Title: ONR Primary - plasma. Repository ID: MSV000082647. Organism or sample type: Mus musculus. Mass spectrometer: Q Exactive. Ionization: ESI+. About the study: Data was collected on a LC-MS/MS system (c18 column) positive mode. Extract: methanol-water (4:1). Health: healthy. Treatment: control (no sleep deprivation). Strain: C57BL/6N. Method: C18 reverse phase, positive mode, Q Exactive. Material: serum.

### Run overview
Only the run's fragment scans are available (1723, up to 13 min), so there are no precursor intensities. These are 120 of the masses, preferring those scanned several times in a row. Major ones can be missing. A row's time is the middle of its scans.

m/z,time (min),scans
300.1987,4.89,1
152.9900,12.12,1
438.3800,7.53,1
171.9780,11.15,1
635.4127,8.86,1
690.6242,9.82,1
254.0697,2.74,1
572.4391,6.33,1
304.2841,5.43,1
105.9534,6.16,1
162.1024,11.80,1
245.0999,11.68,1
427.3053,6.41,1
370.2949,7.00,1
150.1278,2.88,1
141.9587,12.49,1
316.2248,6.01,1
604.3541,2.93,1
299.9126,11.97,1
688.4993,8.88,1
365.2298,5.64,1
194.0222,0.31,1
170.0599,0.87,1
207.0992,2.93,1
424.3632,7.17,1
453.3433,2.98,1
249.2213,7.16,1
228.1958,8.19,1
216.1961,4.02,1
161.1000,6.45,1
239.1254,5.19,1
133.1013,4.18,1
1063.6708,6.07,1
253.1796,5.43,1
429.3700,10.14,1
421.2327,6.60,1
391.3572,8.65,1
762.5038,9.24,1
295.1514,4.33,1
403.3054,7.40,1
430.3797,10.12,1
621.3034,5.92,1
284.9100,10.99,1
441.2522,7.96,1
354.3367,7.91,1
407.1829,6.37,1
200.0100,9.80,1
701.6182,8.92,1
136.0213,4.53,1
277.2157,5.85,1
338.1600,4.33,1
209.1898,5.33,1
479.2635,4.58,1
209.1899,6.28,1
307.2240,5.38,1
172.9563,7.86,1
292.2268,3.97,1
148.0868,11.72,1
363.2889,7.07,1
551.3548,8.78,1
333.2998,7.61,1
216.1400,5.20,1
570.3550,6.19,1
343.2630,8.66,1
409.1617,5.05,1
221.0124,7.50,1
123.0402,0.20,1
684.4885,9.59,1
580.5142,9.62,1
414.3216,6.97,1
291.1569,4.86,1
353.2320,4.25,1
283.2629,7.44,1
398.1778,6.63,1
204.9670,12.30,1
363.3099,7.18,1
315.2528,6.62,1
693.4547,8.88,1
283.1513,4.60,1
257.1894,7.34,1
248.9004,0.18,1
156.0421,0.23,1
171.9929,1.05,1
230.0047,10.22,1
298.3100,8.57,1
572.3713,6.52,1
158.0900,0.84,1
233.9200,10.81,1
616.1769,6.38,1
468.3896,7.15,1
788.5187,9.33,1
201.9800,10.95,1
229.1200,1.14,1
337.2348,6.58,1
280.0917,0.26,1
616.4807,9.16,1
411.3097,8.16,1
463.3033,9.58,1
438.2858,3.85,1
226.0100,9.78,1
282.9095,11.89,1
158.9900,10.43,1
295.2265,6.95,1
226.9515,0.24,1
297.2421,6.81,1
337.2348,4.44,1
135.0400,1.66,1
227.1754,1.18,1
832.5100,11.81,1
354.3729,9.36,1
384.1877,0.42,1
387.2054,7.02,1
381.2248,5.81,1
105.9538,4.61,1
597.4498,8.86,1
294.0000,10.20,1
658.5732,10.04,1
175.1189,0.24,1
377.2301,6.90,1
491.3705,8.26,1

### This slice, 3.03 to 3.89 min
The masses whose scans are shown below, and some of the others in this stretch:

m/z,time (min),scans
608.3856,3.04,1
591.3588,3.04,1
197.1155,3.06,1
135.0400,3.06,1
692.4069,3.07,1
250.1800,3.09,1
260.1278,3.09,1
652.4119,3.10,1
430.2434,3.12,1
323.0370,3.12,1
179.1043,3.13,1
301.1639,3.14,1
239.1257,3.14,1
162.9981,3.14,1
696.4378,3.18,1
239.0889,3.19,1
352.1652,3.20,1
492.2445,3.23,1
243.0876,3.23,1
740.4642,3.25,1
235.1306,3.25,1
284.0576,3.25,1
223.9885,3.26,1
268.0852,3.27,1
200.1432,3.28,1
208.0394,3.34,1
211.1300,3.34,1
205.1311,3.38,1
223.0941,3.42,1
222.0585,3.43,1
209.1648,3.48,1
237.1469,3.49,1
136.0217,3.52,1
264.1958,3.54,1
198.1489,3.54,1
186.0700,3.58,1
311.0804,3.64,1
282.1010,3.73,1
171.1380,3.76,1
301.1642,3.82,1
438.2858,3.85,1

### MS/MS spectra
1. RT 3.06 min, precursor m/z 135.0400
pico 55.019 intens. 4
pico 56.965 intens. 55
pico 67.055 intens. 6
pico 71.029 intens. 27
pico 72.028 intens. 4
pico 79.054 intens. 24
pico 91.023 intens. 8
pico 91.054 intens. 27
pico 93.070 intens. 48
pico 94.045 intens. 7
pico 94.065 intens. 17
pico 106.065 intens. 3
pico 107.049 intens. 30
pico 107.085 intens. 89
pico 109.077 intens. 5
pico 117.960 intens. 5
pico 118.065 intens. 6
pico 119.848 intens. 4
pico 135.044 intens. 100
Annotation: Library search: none. Formula: undetermined. Fragments with one fitting formula: 79.054 C6H7+.

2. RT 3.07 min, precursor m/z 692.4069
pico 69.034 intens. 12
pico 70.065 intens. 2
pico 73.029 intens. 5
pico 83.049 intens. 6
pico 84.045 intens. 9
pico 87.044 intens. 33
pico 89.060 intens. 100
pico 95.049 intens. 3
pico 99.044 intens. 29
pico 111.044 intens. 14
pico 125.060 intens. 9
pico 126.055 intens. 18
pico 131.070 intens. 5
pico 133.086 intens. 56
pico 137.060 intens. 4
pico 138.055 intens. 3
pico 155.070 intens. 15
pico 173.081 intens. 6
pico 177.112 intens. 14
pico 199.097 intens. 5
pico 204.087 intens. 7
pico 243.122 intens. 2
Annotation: C30H62NO16+; most likely C30H58O16 as [M+NH4]+. No structure assigned.
Assigned peaks: 69.034 C4H5O+ | 73.029 C3H5O2+ | 83.049 C5H7O+ | 87.044 C4H7O2+ | 89.060 C4H9O2+ | 99.044 C5H7O2+ | 111.044 C6H7O2+ | 125.060 C7H9O2+ | 131.070 C6H11O3+ | 133.086 C6H13O3+ | 137.060 C8H9O2+ | 155.070 C8H11O3+ | 173.081 C8H13O4+ | 177.112 C8H17O4+ | 199.097 C10H15O4+ | 204.087 C8H14NO5+

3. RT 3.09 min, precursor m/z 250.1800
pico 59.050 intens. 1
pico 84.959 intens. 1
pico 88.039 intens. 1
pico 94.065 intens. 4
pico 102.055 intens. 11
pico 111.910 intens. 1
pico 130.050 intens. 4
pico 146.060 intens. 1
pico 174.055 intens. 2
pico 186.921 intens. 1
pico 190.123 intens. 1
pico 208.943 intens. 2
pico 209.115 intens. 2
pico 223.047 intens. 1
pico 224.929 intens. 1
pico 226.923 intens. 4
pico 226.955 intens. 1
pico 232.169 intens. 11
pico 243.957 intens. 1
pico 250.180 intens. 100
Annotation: Composition C15H24NO2+; not identified further.
Assigned peaks: 59.050 C3H7O+ | 88.039 C3H6NO2+ | 94.065 C6H8N+ | 102.055 C4H8NO2+ | 190.123 C12H16NO+ | 232.169 C15H22NO+ | 250.180 C15H24NO2+ (precursor)

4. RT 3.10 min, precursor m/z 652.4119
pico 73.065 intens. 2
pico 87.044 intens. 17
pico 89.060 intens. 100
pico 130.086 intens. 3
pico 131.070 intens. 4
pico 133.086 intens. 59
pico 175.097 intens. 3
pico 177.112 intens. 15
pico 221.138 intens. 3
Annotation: [M+NH4]+ of C28H58O15. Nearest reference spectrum HO-PEG14-OH, OCCOCCOCCOCCOCCOCCOCCOCCOCCOCCOCCOCCOCCOCCO; the fit is partial, so an isomer is as likely.
Assigned peaks: 73.065 C4H9O+ | 87.044 C4H7O2+ | 89.060 C4H9O2+ | 131.070 C6H11O3+ | 133.086 C6H13O3+ | 175.097 C8H15O4+ | 177.112 C8H17O4+ | 221.138 C10H21O5+

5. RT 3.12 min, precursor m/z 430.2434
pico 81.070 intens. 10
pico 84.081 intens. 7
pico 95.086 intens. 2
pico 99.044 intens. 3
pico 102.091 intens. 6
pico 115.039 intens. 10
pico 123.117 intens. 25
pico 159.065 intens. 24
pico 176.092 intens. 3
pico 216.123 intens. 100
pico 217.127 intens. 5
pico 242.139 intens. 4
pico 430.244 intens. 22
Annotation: Composition C21H36NO8+; not identified further. Likely class: Carboxylic acids and derivatives.
Assigned peaks: 81.070 C6H9+ | 84.081 C5H10N+ | 102.091 C5H12NO+ | 115.039 C5H7O3+ | 123.117 C9H15+ | 159.065 C7H11O4+ | 216.123 C10H18NO4+ | 430.244 C21H36NO8+ (precursor)

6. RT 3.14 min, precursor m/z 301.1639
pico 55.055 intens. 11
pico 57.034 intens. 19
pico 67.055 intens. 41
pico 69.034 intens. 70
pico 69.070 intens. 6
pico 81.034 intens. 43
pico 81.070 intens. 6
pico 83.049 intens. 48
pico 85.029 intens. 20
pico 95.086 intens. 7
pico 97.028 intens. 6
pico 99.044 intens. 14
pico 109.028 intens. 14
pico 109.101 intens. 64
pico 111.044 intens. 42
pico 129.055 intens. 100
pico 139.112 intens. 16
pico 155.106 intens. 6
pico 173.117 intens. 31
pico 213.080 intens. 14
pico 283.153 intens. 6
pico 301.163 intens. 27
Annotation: Composition C15H25O6+; not identified further.
Assigned peaks: 55.055 C4H7+ | 57.034 C3H5O+ | 67.055 C5H7+ | 69.034 C4H5O+ | 69.070 C5H9+ | 81.034 C5H5O+ | 81.070 C6H9+ | 83.049 C5H7O+ | 85.029 C4H5O2+ | 95.086 C7H11+ | 97.028 C5H5O2+ | 99.044 C5H7O2+ | 109.028 C6H5O2+ | 109.101 C8H13+ | 111.044 C6H7O2+ | 129.055 C6H9O3+ | 139.112 C9H15O+ | 155.106 C9H15O2+ | 173.117 C9H17O3+ | 301.163 C15H25O6+ (precursor)

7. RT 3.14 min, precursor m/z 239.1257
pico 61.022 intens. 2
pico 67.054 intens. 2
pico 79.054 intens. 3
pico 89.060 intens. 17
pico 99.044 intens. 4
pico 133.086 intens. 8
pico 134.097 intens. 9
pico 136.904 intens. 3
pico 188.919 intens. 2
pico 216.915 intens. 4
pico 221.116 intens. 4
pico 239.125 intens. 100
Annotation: Ion formula probably C11H20NaO4+.
Structure candidates for C11H20O4 [M+Na]+, most likely first: Undecanedioic acid, O=C(O)CCCCCCCCCC(=O)O (0.33) | none of these (0.67)
Assigned peaks: 67.054 C5H7+ | 79.054 C6H7+ | 89.060 C4H9O2+ | 99.044 C5H7O2+ | 133.086 C6H13O3+ | 239.125 C11H20NaO4+ (precursor)

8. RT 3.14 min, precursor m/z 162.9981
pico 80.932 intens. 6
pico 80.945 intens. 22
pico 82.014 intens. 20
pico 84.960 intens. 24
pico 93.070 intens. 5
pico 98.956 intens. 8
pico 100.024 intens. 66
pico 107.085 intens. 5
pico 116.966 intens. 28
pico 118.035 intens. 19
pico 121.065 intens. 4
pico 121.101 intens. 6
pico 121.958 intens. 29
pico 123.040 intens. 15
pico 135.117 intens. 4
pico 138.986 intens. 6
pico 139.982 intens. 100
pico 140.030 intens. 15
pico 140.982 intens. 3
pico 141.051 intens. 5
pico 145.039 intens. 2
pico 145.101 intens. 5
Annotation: Likely inorganic or metal-containing ion. A better scan would help confirm this.

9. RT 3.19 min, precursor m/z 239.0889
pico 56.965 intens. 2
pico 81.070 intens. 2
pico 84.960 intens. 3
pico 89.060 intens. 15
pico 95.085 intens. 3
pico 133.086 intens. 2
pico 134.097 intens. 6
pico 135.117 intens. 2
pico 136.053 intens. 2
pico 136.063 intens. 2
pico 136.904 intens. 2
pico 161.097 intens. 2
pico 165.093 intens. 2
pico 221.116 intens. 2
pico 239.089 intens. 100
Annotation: Ion formula probably C10H16NaO5+. The call may need more than this one scan.
Assigned peaks: 81.070 C6H9+ | 89.060 C4H9O2+ | 95.085 C7H11+ | 133.086 C6H13O3+ | 136.053 C8H8O2+• | 239.089 C10H16NaO5+ (precursor)

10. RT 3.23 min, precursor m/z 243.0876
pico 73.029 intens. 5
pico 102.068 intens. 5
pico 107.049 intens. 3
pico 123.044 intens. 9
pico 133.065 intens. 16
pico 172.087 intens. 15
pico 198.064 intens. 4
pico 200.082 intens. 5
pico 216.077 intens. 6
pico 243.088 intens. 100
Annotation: [M+H]+ of C12H10N4O2, probably lumichrome, Cc1cc2nc3[nH]c(=O)[nH]c(=O)c3nc2cc1C. Likely class: Pteridines and derivatives.
Structure candidates for C12H10N4O2 [M+H]+, most likely first: lumichrome, Cc1cc2nc3[nH]c(=O)[nH]c(=O)c3nc2cc1C (0.85) | none of these (0.15)
Assigned peaks: 73.029 C3H5O2+ | 107.049 C7H7O+ | 123.044 C7H7O2+ | 133.065 C9H9O+ | 172.087 C10H10N3+ | 200.082 C11H10N3O+ | 216.077 C11H10N3O2+ | 243.088 C12H11N4O2+ (precursor)

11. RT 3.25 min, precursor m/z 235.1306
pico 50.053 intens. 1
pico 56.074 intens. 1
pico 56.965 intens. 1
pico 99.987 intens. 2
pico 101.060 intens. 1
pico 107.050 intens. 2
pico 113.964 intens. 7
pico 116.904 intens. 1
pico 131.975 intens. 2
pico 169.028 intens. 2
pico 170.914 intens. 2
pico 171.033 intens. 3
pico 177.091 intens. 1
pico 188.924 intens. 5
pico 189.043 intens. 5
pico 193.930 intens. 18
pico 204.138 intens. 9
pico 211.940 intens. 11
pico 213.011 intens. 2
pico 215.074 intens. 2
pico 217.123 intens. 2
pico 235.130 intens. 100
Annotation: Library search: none. Formula: undetermined. Fragments with one fitting formula: 101.060 C5H9O2+.

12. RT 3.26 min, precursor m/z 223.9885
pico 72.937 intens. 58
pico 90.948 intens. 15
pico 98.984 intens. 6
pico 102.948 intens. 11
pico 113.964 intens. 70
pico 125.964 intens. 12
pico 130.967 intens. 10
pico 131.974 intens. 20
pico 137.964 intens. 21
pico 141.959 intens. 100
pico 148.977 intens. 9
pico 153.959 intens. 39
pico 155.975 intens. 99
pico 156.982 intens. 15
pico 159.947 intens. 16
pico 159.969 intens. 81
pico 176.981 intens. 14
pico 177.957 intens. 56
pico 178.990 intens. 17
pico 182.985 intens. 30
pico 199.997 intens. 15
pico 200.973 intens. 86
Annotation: Likely inorganic or metal-containing ion.

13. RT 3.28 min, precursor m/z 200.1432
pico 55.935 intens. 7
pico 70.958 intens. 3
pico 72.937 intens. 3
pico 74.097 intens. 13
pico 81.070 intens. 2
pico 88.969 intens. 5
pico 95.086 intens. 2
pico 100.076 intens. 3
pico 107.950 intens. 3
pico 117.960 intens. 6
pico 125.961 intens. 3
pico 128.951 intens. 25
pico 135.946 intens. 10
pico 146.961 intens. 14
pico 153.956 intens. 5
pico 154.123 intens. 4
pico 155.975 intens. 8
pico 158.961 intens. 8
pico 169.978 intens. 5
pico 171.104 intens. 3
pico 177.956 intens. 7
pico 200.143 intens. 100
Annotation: Likely inorganic or metal-containing ion.

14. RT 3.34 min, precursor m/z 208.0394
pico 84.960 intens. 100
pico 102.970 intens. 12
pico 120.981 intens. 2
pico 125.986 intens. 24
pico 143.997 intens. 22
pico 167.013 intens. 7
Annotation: Reads as calcium adduct ion (CaC7H10N3O2+).

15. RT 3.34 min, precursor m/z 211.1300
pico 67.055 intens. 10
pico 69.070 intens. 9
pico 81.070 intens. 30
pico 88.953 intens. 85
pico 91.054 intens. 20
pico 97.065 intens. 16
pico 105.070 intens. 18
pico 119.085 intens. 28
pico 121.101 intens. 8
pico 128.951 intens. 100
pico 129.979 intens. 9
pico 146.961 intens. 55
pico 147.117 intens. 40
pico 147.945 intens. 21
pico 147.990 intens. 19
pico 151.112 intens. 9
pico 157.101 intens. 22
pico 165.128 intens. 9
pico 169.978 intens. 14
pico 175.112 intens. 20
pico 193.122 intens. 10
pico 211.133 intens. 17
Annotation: Ion formula probably C12H19O3+. Some main peaks are unassigned, so the spectrum may be mixed.

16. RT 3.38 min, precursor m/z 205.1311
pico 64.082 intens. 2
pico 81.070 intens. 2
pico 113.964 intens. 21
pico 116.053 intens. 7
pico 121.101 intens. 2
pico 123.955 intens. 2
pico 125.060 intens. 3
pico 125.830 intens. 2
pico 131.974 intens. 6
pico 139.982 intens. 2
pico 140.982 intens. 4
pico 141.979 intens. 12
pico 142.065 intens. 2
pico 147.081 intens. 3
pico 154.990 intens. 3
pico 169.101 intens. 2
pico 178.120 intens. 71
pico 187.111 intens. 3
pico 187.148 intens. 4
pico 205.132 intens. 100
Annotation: Ion formula probably C10H18N2NaO+.
Assigned peaks: 178.120 C9H17NNaO+ | 205.132 C10H18N2NaO+ (precursor)

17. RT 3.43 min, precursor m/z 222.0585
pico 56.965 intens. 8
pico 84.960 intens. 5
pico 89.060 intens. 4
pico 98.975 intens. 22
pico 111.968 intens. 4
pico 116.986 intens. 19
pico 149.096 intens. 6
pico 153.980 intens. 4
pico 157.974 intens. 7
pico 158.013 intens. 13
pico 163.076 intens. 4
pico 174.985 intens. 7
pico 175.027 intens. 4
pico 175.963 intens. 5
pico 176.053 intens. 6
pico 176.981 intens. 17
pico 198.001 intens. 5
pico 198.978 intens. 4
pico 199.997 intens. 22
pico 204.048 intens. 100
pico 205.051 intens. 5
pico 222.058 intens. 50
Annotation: Composition C11H12NO2S+; not identified further. A better scan would help confirm this.
Structure candidates for C11H11NO2S [M+H]+, most likely first: 4-(1,3-benzothiazol-2-yl)butanoic acid, O=C(O)CCCc1nc2ccccc2s1 (0.23) | none of these (0.77)
Assigned peaks: 163.076 C10H11O2+ | 176.053 C10H10NS+ | 204.048 C11H10NOS+ | 222.058 C11H12NO2S+ (precursor)

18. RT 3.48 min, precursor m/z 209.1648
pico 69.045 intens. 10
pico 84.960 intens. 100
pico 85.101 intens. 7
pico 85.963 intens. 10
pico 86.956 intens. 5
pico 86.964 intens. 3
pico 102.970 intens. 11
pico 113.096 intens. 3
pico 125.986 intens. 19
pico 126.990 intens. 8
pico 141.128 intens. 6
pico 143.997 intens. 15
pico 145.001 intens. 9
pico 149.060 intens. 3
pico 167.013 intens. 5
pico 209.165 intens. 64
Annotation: Ion formula probably C12H21N2O+. Some main peaks are unassigned, so the spectrum may be mixed.

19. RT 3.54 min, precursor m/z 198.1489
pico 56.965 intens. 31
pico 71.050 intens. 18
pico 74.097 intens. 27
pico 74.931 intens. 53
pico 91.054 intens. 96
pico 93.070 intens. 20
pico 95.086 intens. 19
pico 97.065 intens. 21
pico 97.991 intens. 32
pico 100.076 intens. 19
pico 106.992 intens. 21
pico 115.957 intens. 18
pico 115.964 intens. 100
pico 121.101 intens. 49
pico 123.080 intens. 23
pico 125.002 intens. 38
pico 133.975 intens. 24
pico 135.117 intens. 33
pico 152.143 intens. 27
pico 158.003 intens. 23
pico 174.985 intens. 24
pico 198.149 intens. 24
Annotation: C11H20NO2+; most likely C11H19NO2 as [M+H]+. No structure assigned.
Assigned peaks: 71.050 C4H7O+ | 74.097 C4H12N+ | 91.054 C7H7+ | 93.070 C7H9+ | 95.086 C7H11+ | 97.065 C6H9O+ | 100.076 C5H10NO+ | 121.101 C9H13+ | 123.080 C8H11O+ | 135.117 C10H15+ | 152.143 C10H18N+ | 198.149 C11H20NO2+ (precursor)

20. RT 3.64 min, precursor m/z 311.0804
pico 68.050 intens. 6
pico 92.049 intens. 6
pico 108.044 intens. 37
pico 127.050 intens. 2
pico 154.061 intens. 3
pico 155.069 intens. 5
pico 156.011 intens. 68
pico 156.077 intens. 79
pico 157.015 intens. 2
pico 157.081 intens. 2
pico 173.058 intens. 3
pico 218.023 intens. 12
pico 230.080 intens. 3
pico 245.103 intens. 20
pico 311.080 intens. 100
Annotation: Sulfadimethoxine, C12H14N4O4S, [M+H]+, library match (level 2). SMILES COc1cc(NS(=O)(=O)c2ccc(N)cc2)nc(OC)n1.
Assigned peaks: 92.049 C6H6N+ | 108.044 C6H6NO+ | 127.050 C5H7N2O2+ | 154.061 C6H8N3O2+ | 156.011 C6H6NO2S+ | 156.077 C6H10N3O2+ | 218.023 C6H8N3O4S+ | 245.103 C12H13N4O2+ | 311.080 C12H15N4O4S+ (precursor)

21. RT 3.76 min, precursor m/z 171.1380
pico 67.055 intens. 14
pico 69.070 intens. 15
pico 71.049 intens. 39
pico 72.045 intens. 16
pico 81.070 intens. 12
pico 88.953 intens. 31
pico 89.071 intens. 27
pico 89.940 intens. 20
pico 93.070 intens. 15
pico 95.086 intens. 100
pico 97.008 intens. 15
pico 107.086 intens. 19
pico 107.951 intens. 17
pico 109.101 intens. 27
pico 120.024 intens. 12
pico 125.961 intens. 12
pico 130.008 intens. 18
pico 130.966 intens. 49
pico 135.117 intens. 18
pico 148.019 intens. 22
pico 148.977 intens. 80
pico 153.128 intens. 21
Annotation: Tentatively the lipid FA 10:1 (C10H18O2, [M+H]+). Some main peaks are unassigned, so the spectrum may be mixed.

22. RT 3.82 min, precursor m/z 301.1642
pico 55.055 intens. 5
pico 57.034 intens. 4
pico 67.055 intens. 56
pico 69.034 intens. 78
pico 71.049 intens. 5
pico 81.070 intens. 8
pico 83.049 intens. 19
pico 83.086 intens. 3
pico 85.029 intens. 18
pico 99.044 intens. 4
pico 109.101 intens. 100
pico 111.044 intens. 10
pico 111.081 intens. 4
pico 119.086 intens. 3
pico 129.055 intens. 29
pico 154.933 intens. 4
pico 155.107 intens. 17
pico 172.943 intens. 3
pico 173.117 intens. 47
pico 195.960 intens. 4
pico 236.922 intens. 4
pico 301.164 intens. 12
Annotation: Composition C15H25O6+; not identified further.
Assigned peaks: 55.055 C4H7+ | 67.055 C5H7+ | 69.034 C4H5O+ | 71.049 C4H7O+ | 81.070 C6H9+ | 83.049 C5H7O+ | 85.029 C4H5O2+ | 109.101 C8H13+ | 111.044 C6H7O2+ | 111.081 C7H11O+ | 129.055 C6H9O3+ | 155.107 C9H15O2+ | 173.117 C9H17O3+ | 301.164 C15H25O6+ (precursor)

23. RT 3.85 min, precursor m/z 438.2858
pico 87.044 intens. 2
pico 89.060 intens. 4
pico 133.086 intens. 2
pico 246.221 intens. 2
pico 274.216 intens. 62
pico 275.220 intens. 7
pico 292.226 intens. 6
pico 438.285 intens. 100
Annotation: Ion formula probably C24H40NO6+.
Assigned peaks: 274.216 C18H28NO+ | 438.285 C24H40NO6+ (precursor)

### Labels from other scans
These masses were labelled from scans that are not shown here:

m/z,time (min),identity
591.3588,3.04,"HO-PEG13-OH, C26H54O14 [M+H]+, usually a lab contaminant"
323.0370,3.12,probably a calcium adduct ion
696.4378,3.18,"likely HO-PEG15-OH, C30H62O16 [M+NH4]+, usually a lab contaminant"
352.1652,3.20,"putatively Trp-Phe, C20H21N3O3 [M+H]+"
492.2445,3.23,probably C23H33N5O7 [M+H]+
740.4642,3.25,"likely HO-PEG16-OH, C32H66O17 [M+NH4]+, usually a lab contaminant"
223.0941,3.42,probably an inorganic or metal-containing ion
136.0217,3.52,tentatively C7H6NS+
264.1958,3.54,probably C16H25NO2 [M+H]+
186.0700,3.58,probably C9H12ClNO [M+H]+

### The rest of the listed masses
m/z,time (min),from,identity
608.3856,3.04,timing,"probably [M+NH4]+ of the molecule that gives 591.3588 (HO-PEG13-OH), usually a lab contaminant"
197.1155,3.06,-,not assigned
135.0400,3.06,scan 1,not assigned
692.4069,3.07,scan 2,probably C30H58O16 [M+NH4]+
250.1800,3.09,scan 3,C15H24NO2+
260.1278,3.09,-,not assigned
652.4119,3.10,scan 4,"tentatively HO-PEG14-OH or an isomer, C28H58O15 [M+NH4]+, usually a lab contaminant"
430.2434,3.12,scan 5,C21H36NO8+
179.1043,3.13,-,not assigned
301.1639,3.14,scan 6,C15H25O6+
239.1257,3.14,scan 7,tentatively C11H20NaO4+
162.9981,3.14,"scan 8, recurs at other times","probably an inorganic or metal-containing ion (perhaps background, or a peak's tail)"
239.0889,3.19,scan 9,tentatively C10H16NaO5+
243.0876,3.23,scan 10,"likely lumichrome, C12H10N4O2 [M+H]+"
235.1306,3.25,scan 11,not assigned
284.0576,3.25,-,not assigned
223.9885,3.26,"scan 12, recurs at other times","probably an inorganic or metal-containing ion (perhaps background, or a peak's tail)"
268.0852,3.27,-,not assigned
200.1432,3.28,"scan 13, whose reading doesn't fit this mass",not assigned
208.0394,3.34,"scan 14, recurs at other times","probably a calcium adduct ion (perhaps background, or a peak's tail)"
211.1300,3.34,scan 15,tentatively C12H19O3+ (the spectrum may be mixed)
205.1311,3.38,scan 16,tentatively C10H18N2NaO+
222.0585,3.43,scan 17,probably C11H12NO2S+
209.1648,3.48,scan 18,tentatively C12H21N2O+ (the spectrum may be mixed)
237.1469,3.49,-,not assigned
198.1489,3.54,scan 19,probably C11H19NO2 [M+H]+
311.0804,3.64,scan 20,"putatively Sulfadimethoxine, C12H14N4O4S [M+H]+, often an added standard"
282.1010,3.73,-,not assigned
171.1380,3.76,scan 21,"tentatively FA 10:1, C10H18O2 [M+H]+ (the spectrum may be mixed)"
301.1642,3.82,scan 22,C15H25O6+
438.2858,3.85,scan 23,tentatively C24H40NO6+

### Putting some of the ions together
- At 3.04 min, 2 masses probably come from one molecule, HO-PEG13-OH (C26H54O14), usually a lab contaminant: 591.3588 [M+H]+ and 608.3856 [M+NH4]+.